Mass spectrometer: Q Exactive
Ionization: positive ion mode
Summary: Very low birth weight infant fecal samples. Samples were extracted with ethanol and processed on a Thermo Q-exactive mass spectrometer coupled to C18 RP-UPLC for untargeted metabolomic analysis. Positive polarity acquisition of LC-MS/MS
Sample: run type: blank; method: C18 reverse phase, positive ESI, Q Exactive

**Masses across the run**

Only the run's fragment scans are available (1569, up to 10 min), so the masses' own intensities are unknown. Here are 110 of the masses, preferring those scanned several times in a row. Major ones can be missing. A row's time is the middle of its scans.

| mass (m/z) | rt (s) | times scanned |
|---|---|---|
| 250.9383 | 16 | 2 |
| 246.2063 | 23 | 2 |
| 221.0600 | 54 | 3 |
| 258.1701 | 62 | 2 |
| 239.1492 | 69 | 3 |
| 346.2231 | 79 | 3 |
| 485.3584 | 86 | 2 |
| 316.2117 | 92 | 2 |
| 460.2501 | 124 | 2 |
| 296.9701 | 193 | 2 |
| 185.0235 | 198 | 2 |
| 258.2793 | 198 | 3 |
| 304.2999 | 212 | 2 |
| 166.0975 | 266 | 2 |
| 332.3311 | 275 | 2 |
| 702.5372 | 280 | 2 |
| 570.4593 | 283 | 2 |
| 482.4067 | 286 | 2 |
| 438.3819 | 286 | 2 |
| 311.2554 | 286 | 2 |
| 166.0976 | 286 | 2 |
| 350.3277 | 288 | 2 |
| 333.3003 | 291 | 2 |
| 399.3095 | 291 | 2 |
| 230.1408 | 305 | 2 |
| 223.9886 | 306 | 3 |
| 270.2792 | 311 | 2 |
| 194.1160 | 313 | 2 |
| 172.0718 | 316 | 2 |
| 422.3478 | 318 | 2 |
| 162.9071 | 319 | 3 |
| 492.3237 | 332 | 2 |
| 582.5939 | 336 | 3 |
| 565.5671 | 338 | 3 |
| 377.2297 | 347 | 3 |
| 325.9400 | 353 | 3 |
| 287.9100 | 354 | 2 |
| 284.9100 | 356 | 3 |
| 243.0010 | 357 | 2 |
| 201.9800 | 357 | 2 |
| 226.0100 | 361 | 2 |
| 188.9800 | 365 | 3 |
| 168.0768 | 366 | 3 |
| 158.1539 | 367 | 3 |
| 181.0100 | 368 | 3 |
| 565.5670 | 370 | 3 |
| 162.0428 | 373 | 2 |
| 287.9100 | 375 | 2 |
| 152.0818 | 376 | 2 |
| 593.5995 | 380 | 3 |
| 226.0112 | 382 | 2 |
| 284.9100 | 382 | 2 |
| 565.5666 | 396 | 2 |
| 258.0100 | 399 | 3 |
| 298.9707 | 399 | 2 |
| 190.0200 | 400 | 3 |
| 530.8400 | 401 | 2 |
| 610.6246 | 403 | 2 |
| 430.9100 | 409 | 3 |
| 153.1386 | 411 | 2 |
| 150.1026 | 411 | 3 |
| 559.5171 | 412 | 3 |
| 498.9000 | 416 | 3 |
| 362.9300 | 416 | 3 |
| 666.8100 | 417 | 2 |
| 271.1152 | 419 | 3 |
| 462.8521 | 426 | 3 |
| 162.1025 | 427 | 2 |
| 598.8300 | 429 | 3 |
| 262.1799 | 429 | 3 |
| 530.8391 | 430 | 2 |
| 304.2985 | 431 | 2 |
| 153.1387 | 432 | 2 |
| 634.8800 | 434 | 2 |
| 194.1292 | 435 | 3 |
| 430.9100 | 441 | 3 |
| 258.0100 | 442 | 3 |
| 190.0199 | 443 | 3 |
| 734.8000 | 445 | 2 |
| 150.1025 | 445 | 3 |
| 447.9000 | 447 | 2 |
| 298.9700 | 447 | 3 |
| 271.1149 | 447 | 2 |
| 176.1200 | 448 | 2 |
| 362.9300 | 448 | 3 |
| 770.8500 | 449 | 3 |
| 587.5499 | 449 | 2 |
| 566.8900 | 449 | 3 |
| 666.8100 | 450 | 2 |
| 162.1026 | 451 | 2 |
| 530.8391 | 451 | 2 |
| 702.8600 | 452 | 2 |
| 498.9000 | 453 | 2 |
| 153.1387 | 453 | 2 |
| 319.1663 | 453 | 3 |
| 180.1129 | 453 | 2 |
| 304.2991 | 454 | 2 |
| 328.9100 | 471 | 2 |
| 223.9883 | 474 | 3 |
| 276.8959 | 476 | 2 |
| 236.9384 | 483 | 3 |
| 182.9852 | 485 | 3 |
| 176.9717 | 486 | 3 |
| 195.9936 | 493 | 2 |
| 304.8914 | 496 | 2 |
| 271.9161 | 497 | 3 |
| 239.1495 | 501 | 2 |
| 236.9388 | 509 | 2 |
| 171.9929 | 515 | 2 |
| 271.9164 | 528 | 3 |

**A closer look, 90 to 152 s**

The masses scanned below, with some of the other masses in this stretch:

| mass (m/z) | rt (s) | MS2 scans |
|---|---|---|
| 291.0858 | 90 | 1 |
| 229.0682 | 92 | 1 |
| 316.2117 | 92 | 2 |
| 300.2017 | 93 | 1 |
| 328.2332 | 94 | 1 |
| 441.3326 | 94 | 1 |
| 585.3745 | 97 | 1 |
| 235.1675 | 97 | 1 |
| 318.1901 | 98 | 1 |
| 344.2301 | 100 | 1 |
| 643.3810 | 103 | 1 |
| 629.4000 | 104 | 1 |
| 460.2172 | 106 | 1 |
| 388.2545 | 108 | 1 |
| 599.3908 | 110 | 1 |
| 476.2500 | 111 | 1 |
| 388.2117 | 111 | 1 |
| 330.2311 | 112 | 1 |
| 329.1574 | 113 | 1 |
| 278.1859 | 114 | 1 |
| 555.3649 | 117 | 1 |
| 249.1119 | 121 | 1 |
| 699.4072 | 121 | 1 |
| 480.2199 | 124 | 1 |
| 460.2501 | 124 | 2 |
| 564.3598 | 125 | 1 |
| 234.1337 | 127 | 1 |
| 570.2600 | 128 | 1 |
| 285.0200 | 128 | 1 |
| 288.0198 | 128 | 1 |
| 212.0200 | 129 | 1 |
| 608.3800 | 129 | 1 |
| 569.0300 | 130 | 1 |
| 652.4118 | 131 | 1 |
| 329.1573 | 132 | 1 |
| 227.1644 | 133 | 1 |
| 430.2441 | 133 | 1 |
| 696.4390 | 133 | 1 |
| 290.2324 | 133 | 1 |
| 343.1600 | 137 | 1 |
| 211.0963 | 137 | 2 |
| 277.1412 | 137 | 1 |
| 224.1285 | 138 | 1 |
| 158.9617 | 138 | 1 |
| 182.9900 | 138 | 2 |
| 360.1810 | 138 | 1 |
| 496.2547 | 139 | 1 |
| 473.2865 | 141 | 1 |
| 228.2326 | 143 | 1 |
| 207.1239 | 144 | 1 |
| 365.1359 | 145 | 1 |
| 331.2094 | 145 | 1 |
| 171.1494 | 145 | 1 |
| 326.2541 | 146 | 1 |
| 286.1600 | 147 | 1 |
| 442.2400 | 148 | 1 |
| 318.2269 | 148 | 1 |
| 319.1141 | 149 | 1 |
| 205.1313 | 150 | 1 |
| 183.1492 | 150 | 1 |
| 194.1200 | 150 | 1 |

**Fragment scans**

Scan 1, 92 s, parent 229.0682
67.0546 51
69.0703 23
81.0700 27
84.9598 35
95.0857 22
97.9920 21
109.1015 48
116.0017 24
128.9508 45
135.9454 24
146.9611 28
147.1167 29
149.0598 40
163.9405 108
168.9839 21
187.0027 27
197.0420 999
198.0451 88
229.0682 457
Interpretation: C8H14NaO6+; most likely C8H14O6 as [M+Na]+. No structure assigned. Confidence 0.96.
Peaks: 67.0546 C5H7+ | 197.0420 C7H10NaO5+ (CH4O lost) | 229.0682 precursor

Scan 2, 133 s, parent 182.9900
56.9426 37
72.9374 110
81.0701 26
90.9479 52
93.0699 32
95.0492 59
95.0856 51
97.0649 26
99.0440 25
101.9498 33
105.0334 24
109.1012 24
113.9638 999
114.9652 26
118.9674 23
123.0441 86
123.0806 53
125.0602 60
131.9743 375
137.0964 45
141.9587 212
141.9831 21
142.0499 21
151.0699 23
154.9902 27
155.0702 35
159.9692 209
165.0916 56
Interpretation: Reads as inorganic or metal-containing ion. A better scan would help confirm this. Confidence 0.78.

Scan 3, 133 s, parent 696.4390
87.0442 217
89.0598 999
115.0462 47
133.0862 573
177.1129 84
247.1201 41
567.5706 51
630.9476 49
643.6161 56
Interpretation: Likely HO-PEG15-OH, OCCOCCOCCOCCOCCOCCOCCOCCOCCOCCOCCOCCOCCOCCOCCO (C30H62O16, [M+NH4]+). Confidence 0.88. Class: Organooxygen compounds.
Ranked candidates for C30H62O16 [M+NH4]+: HO-PEG15-OH, OCCOCCOCCOCCOCCOCCOCCOCCOCCOCCOCCOCCOCCOCCOCCO: 0.88 | other: 0.12
Peaks: 87.0442 C4H7O2+ | 89.0598 C4H9O2+ from *CCOCCO | 133.0862 C6H13O3+ from *CCOCCOCCO | 177.1129 C8H17O4+ from *CCOCCOCCOCCO

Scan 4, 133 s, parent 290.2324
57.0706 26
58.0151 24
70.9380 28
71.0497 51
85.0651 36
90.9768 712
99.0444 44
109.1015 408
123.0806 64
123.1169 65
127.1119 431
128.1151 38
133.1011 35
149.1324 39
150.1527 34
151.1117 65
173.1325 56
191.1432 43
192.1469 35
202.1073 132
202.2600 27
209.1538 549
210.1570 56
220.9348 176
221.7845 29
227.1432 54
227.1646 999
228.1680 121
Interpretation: C15H32NO4+; most likely C15H28O4 as [M+NH4]+. No structure assigned. A better scan would help confirm this. Confidence 0.76.
Peaks: 71.0497 C4H7O+ | 99.0444 C5H7O2+ | 109.1015 C8H13+ | 123.0806 C8H11O+ | 123.1169 C9H15+ | 127.1119 C8H15O+ | 151.1117 C10H15O+ | 173.1325 C13H17+ | 191.1432 C13H19O+ | 209.1538 C13H21O2+ | 227.1646 C13H23O3+

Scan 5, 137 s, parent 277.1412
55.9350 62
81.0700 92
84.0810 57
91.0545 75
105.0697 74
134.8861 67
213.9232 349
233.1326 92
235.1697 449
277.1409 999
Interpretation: Small ions: 105.0697 C8H9+, 91.0545 C7H7+, 84.0810 C5H10N+, 81.0700 C6H9+. Often a marker: 91.0545 (benzyl or tropylium); isomers are possible.

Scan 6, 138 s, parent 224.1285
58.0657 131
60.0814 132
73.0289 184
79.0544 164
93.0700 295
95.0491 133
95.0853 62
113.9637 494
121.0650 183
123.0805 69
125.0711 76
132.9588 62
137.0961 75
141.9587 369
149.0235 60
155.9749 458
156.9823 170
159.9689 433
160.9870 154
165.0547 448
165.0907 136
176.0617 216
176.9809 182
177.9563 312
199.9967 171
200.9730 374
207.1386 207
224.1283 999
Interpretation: Composition C12H18NO3+; not identified further. A better scan would help confirm this. Much of the strong signal is not assigned to this ion.

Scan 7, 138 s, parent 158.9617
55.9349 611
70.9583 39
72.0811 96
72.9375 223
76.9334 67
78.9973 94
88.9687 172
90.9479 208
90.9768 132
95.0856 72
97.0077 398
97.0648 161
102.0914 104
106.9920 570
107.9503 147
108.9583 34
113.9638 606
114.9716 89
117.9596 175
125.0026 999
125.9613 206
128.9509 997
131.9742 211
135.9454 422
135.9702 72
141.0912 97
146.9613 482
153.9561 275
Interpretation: Reads as salt cluster ion. Confidence 0.80.

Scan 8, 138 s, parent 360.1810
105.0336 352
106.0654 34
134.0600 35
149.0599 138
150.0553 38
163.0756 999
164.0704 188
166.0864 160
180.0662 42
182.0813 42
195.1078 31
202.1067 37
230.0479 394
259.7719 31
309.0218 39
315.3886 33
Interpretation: Tentatively Di(propylene glycol) dibenzoate, CC(COCC(C)OC(=O)c1ccccc1)OC(=O)c1ccccc1 or a related isomer (C20H22O5, [M+NH4]+). Confidence 0.64. Class: Benzene and substituted derivatives.
Ranked candidates for C20H22O5 [M+NH4]+: Di(propylene glycol) dibenzoate, CC(COCC(C)OC(=O)c1ccccc1)OC(=O)c1ccccc1: 0.24 | 2-(2-benzoyloxypropoxy)propyl benzoate, CC(COC(=O)c1ccccc1)OCC(C)OC(=O)c1ccccc1: 0.10 | 3-(3-benzoyloxypropoxy)propyl benzoate, O=C(OCCCOCCCOC(=O)c1ccccc1)c1ccccc1: 0.07 | 2-(1-benzoyloxypropan-2-yloxy)propyl benzoate, CC(COC(=O)c1ccccc1)OC(C)COC(=O)c1ccccc1: 0.04 | other: 0.55
Peaks: 105.0336 C7H5O+ | 149.0599 C9H9O2+ | 163.0756 C10H11O2+ | 164.0704 C9H10NO2+ | 166.0864 C9H12NO2+ | 180.0662 C9H10NO3+ | 182.0813 C9H12NO3+

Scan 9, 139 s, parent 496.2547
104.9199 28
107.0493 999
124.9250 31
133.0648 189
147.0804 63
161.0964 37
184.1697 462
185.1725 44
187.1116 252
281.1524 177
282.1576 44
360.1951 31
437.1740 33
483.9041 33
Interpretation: Composition C25H38NO9+; not identified further. Confidence 1.00.
Peaks: 107.0493 C7H7O+ | 133.0648 C9H9O+ | 147.0804 C10H11O+ | 184.1697 C11H22NO+ | 187.1116 C13H15O+

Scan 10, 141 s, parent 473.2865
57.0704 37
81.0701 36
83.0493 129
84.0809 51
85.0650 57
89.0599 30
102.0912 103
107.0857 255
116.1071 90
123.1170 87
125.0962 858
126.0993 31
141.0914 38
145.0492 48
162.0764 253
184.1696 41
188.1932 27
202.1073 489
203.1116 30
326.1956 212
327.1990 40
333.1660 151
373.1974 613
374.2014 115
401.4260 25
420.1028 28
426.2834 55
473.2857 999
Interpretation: Candidate ion formulas, none certain: C23H41N2O8+ 0.31. Small ions: 125.0962 C8H13O+, 123.1170 C9H15+, 107.0857 C8H11+, 85.0650 C5H9O+, 84.0809 C5H10N+, 83.0493 C5H7O+.

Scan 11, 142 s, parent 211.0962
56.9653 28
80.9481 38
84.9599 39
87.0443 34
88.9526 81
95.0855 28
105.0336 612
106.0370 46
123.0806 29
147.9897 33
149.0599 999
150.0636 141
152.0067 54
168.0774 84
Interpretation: Tentatively 2-(2-Hydroxyethoxy)ethyl benzoate, O=C(OCCOCCO)c1ccccc1 (C11H14O4, [M+H]+). Confidence 0.57.
Ranked candidates for C11H14O4 [M+H]+: 2-(2-Hydroxyethoxy)ethyl benzoate, O=C(OCCOCCO)c1ccccc1: 0.57 | other: 0.43
Peaks: 105.0336 C7H5O+ | 149.0599 C9H9O2+ (C2H6O2 lost)

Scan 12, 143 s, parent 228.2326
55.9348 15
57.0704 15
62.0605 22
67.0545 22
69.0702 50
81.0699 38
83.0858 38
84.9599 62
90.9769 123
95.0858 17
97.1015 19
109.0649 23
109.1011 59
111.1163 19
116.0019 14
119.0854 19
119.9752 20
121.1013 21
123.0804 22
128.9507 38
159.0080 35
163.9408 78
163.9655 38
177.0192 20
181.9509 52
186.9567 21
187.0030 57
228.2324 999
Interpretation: Composition C14H30NO+; not identified further. A better scan would help confirm this.

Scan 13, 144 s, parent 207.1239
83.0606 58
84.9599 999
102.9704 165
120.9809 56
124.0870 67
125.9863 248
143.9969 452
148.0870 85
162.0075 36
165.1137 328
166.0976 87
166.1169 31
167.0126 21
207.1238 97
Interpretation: Tentative composition C10H15N4O+. This spectrum alone may not be enough to confirm it. Much of the strong signal is not assigned to this ion.

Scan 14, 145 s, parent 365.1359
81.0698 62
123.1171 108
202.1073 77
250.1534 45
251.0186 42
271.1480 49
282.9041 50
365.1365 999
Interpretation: Tentative composition C20H22NaO5+. Another ion of the same compound would help confirm this.

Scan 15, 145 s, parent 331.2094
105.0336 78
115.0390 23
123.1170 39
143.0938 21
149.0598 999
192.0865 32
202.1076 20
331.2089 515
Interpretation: Composition C15H32NaO6+; not identified further. Another ion of the same compound would help confirm this.

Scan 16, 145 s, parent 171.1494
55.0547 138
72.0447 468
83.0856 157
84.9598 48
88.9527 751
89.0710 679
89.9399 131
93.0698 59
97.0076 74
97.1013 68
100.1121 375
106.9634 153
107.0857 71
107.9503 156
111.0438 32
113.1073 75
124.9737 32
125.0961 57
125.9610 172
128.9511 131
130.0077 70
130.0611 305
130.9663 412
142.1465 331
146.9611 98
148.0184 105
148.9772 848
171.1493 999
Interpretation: C9H19N2O+; most likely C9H18N2O as [M+H]+. No structure assigned. Much of the strong signal is not assigned to this ion.

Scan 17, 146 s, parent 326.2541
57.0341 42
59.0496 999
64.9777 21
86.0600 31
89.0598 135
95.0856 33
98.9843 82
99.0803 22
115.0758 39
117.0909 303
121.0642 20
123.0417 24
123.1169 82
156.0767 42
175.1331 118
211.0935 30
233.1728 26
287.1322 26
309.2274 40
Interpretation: Tentatively PPG (5), CC(O)COC(C)COC(C)COC(C)COC(C)CO (C15H32O6, [M+NH4]+). Confidence 0.68. Class: Organooxygen compounds.
Ranked candidates for C15H32O6 [M+NH4]+: PPG (5), CC(O)COC(C)COC(C)COC(C)COC(C)CO: 0.68 | OCCCOCCCOCCCOCCCOCCCO: 0.09 | CC(O)COCC(C)OC(C)COCC(C)OC(C)CO: 0.03 | other: 0.20
Peaks: 57.0341 C3H5O+ | 59.0496 C3H7O+ | 89.0598 C4H9O2+ | 117.0909 C6H13O2+ | 123.1169 C9H15+ | 175.1331 C9H19O3+ | 309.2274 C15H33O6+ (NH3 lost)

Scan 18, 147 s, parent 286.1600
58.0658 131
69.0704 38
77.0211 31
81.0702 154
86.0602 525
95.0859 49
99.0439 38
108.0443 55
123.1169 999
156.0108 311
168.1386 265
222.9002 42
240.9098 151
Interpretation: Small ions: 168.1386 C10H18NO+, 123.1169 C9H15+, 86.0602 C4H8NO+, 81.0702 C6H9+, 58.0658 C3H8N+.

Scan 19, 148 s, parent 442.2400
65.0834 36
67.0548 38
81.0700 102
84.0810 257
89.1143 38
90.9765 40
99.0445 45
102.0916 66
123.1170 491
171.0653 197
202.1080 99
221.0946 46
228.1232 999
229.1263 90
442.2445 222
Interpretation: Small ions: 123.1170 C9H15+, 102.0916 C5H12NO+, 84.0810 C5H10N+, 81.0700 C6H9+. Often a marker: 84.0810 (lysine or pipecolate immonium); isomers are possible.

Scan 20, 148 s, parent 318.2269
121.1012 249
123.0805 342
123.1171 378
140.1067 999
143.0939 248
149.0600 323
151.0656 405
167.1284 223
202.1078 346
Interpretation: Tentative composition C16H32NO5+. A better scan would help confirm this. Confidence 0.66.
Peaks: 121.1012 C9H13+ | 123.0805 C8H11O+ | 123.1171 C9H15+ | 149.0600 C9H9O2+ | 202.1078 C9H16NO4+

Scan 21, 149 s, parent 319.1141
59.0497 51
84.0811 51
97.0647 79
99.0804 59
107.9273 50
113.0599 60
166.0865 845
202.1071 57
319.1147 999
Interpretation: Candidate ion formulas, none certain: C12H19N2O8+ 0.81. If right, neutral C12H18N2O8, [M+H]+. If C12H19N2O8+: peaks explained: 202.1071 C9H16NO4+, 166.0865 C9H12NO2+, 113.0599 C6H9O2+, 99.0804 C6H11O+, 97.0647 C6H9O+, 84.0811 C5H10N+, 59.0497 C3H7O+.

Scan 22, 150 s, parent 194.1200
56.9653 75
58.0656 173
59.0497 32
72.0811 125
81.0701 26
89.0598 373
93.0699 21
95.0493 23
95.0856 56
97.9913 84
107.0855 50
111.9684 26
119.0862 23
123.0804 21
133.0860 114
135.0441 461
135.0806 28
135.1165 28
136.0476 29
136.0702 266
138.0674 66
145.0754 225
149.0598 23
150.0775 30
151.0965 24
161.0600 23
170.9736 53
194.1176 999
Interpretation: C11H16NO2+; most likely C11H15NO2 as [M+H]+. No structure assigned. Confidence 0.84.
Peaks: 58.0656 C3H8N+ | 59.0497 C3H7O+ | 72.0811 C4H10N+ | 81.0701 C6H9+ | 93.0699 C7H9+ | 95.0493 C6H7O+ (C5H9NO lost) | 95.0856 C7H11+ (C4H5NO2 lost) | 107.0855 C8H11+ (C3H5NO2 lost) | 119.0862 C9H11+ (C2H5NO2 lost) | 123.0804 C8H11O+ (C3H5NO lost) | 135.0441 C8H7O2+ (C3H9N lost) | 135.0806 C9H11O+ (C2H5NO lost) | 135.1165 C10H15+ (CHNO2 lost) | 138.0674 C8H10O2+• | 149.0598 C9H9O2+ (C2H7N lost) | 194.1176 precursor

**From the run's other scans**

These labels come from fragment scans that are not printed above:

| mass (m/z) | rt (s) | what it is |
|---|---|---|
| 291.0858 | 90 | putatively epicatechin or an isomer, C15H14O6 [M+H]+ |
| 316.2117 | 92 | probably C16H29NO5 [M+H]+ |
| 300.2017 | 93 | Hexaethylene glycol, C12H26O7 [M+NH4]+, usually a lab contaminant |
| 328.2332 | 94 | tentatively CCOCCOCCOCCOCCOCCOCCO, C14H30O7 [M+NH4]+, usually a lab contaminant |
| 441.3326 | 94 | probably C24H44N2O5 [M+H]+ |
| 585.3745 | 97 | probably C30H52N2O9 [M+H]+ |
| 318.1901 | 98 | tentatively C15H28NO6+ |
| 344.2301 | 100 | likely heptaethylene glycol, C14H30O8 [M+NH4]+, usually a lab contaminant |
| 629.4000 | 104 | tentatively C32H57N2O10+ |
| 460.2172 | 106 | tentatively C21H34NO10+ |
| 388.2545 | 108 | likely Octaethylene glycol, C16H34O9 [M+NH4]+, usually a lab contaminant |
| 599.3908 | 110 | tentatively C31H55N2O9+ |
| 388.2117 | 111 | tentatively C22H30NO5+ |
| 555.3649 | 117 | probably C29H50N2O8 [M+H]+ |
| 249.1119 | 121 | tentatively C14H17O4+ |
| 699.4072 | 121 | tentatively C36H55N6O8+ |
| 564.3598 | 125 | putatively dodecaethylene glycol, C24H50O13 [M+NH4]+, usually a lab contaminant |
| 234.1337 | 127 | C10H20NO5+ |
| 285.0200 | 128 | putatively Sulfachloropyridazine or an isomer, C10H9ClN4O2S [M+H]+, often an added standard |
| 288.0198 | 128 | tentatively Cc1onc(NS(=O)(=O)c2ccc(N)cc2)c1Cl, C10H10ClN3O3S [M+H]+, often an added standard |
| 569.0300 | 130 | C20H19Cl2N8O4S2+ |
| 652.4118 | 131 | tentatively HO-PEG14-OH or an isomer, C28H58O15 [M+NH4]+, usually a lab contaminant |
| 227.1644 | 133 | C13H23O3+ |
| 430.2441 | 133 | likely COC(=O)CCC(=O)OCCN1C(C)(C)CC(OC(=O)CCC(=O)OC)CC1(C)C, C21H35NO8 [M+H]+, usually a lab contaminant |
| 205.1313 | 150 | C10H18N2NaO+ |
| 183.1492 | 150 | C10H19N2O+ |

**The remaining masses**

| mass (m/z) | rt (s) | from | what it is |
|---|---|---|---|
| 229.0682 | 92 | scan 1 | probably C8H14O6 [M+Na]+ |
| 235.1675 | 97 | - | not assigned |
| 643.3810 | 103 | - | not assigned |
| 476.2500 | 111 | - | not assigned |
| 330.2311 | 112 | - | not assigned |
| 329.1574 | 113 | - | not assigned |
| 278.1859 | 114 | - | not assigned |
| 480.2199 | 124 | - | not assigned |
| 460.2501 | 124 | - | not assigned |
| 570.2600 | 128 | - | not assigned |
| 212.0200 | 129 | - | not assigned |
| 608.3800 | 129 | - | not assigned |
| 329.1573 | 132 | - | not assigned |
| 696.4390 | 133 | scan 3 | likely HO-PEG15-OH, C30H62O16 [M+NH4]+, usually a lab contaminant |
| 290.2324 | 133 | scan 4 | probably C15H28O4 [M+NH4]+ |
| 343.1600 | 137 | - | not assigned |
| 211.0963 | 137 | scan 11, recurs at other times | tentatively 2-(2-Hydroxyethoxy)ethyl benzoate, C11H14O4 [M+H]+, usually a lab contaminant (perhaps background, or a peak's tail) |
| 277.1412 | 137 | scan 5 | not assigned |
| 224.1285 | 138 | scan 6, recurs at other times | probably C12H18NO3+ (the spectrum may be mixed) (perhaps background, or a peak's tail) |
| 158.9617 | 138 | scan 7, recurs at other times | probably a salt cluster ion (perhaps background, or a peak's tail) |
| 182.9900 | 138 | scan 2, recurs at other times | probably an inorganic or metal-containing ion (perhaps background, or a peak's tail) |
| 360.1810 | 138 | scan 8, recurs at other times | tentatively Di(propylene glycol) dibenzoate or an isomer, C20H22O5 [M+NH4]+, usually a lab contaminant (perhaps background, or a peak's tail) |
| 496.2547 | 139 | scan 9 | C25H38NO9+ |
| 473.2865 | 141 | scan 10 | not assigned |
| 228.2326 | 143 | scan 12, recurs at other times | probably C14H30NO+ (perhaps background, or a peak's tail) |
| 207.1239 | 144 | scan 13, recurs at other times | tentatively C10H15N4O+ (the spectrum may be mixed) (perhaps background, or a peak's tail) |
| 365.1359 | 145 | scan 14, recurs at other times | tentatively C20H22NaO5+ (perhaps background, or a peak's tail) |
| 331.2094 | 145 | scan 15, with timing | probably [M+Na]+ of the molecule that gives 326.2541 (tentatively PPG (5)), usually a lab contaminant |
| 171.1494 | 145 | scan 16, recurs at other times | probably C9H18N2O [M+H]+ (the spectrum may be mixed) (perhaps background, or a peak's tail) |
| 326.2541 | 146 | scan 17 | tentatively PPG (5), C15H32O6 [M+NH4]+, usually a lab contaminant |
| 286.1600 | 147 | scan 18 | not assigned |
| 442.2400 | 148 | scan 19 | not assigned |
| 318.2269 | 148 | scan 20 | tentatively C16H32NO5+ |
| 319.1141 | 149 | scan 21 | not assigned |
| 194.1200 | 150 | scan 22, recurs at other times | probably C11H15NO2 [M+H]+ (perhaps background, or a peak's tail) |

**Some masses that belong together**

- At 146 s, 2 masses probably come from one molecule, tentatively PPG (5) (C15H32O6), usually a lab contaminant: 326.2541 [M+NH4]+ and 331.2094 [M+Na]+.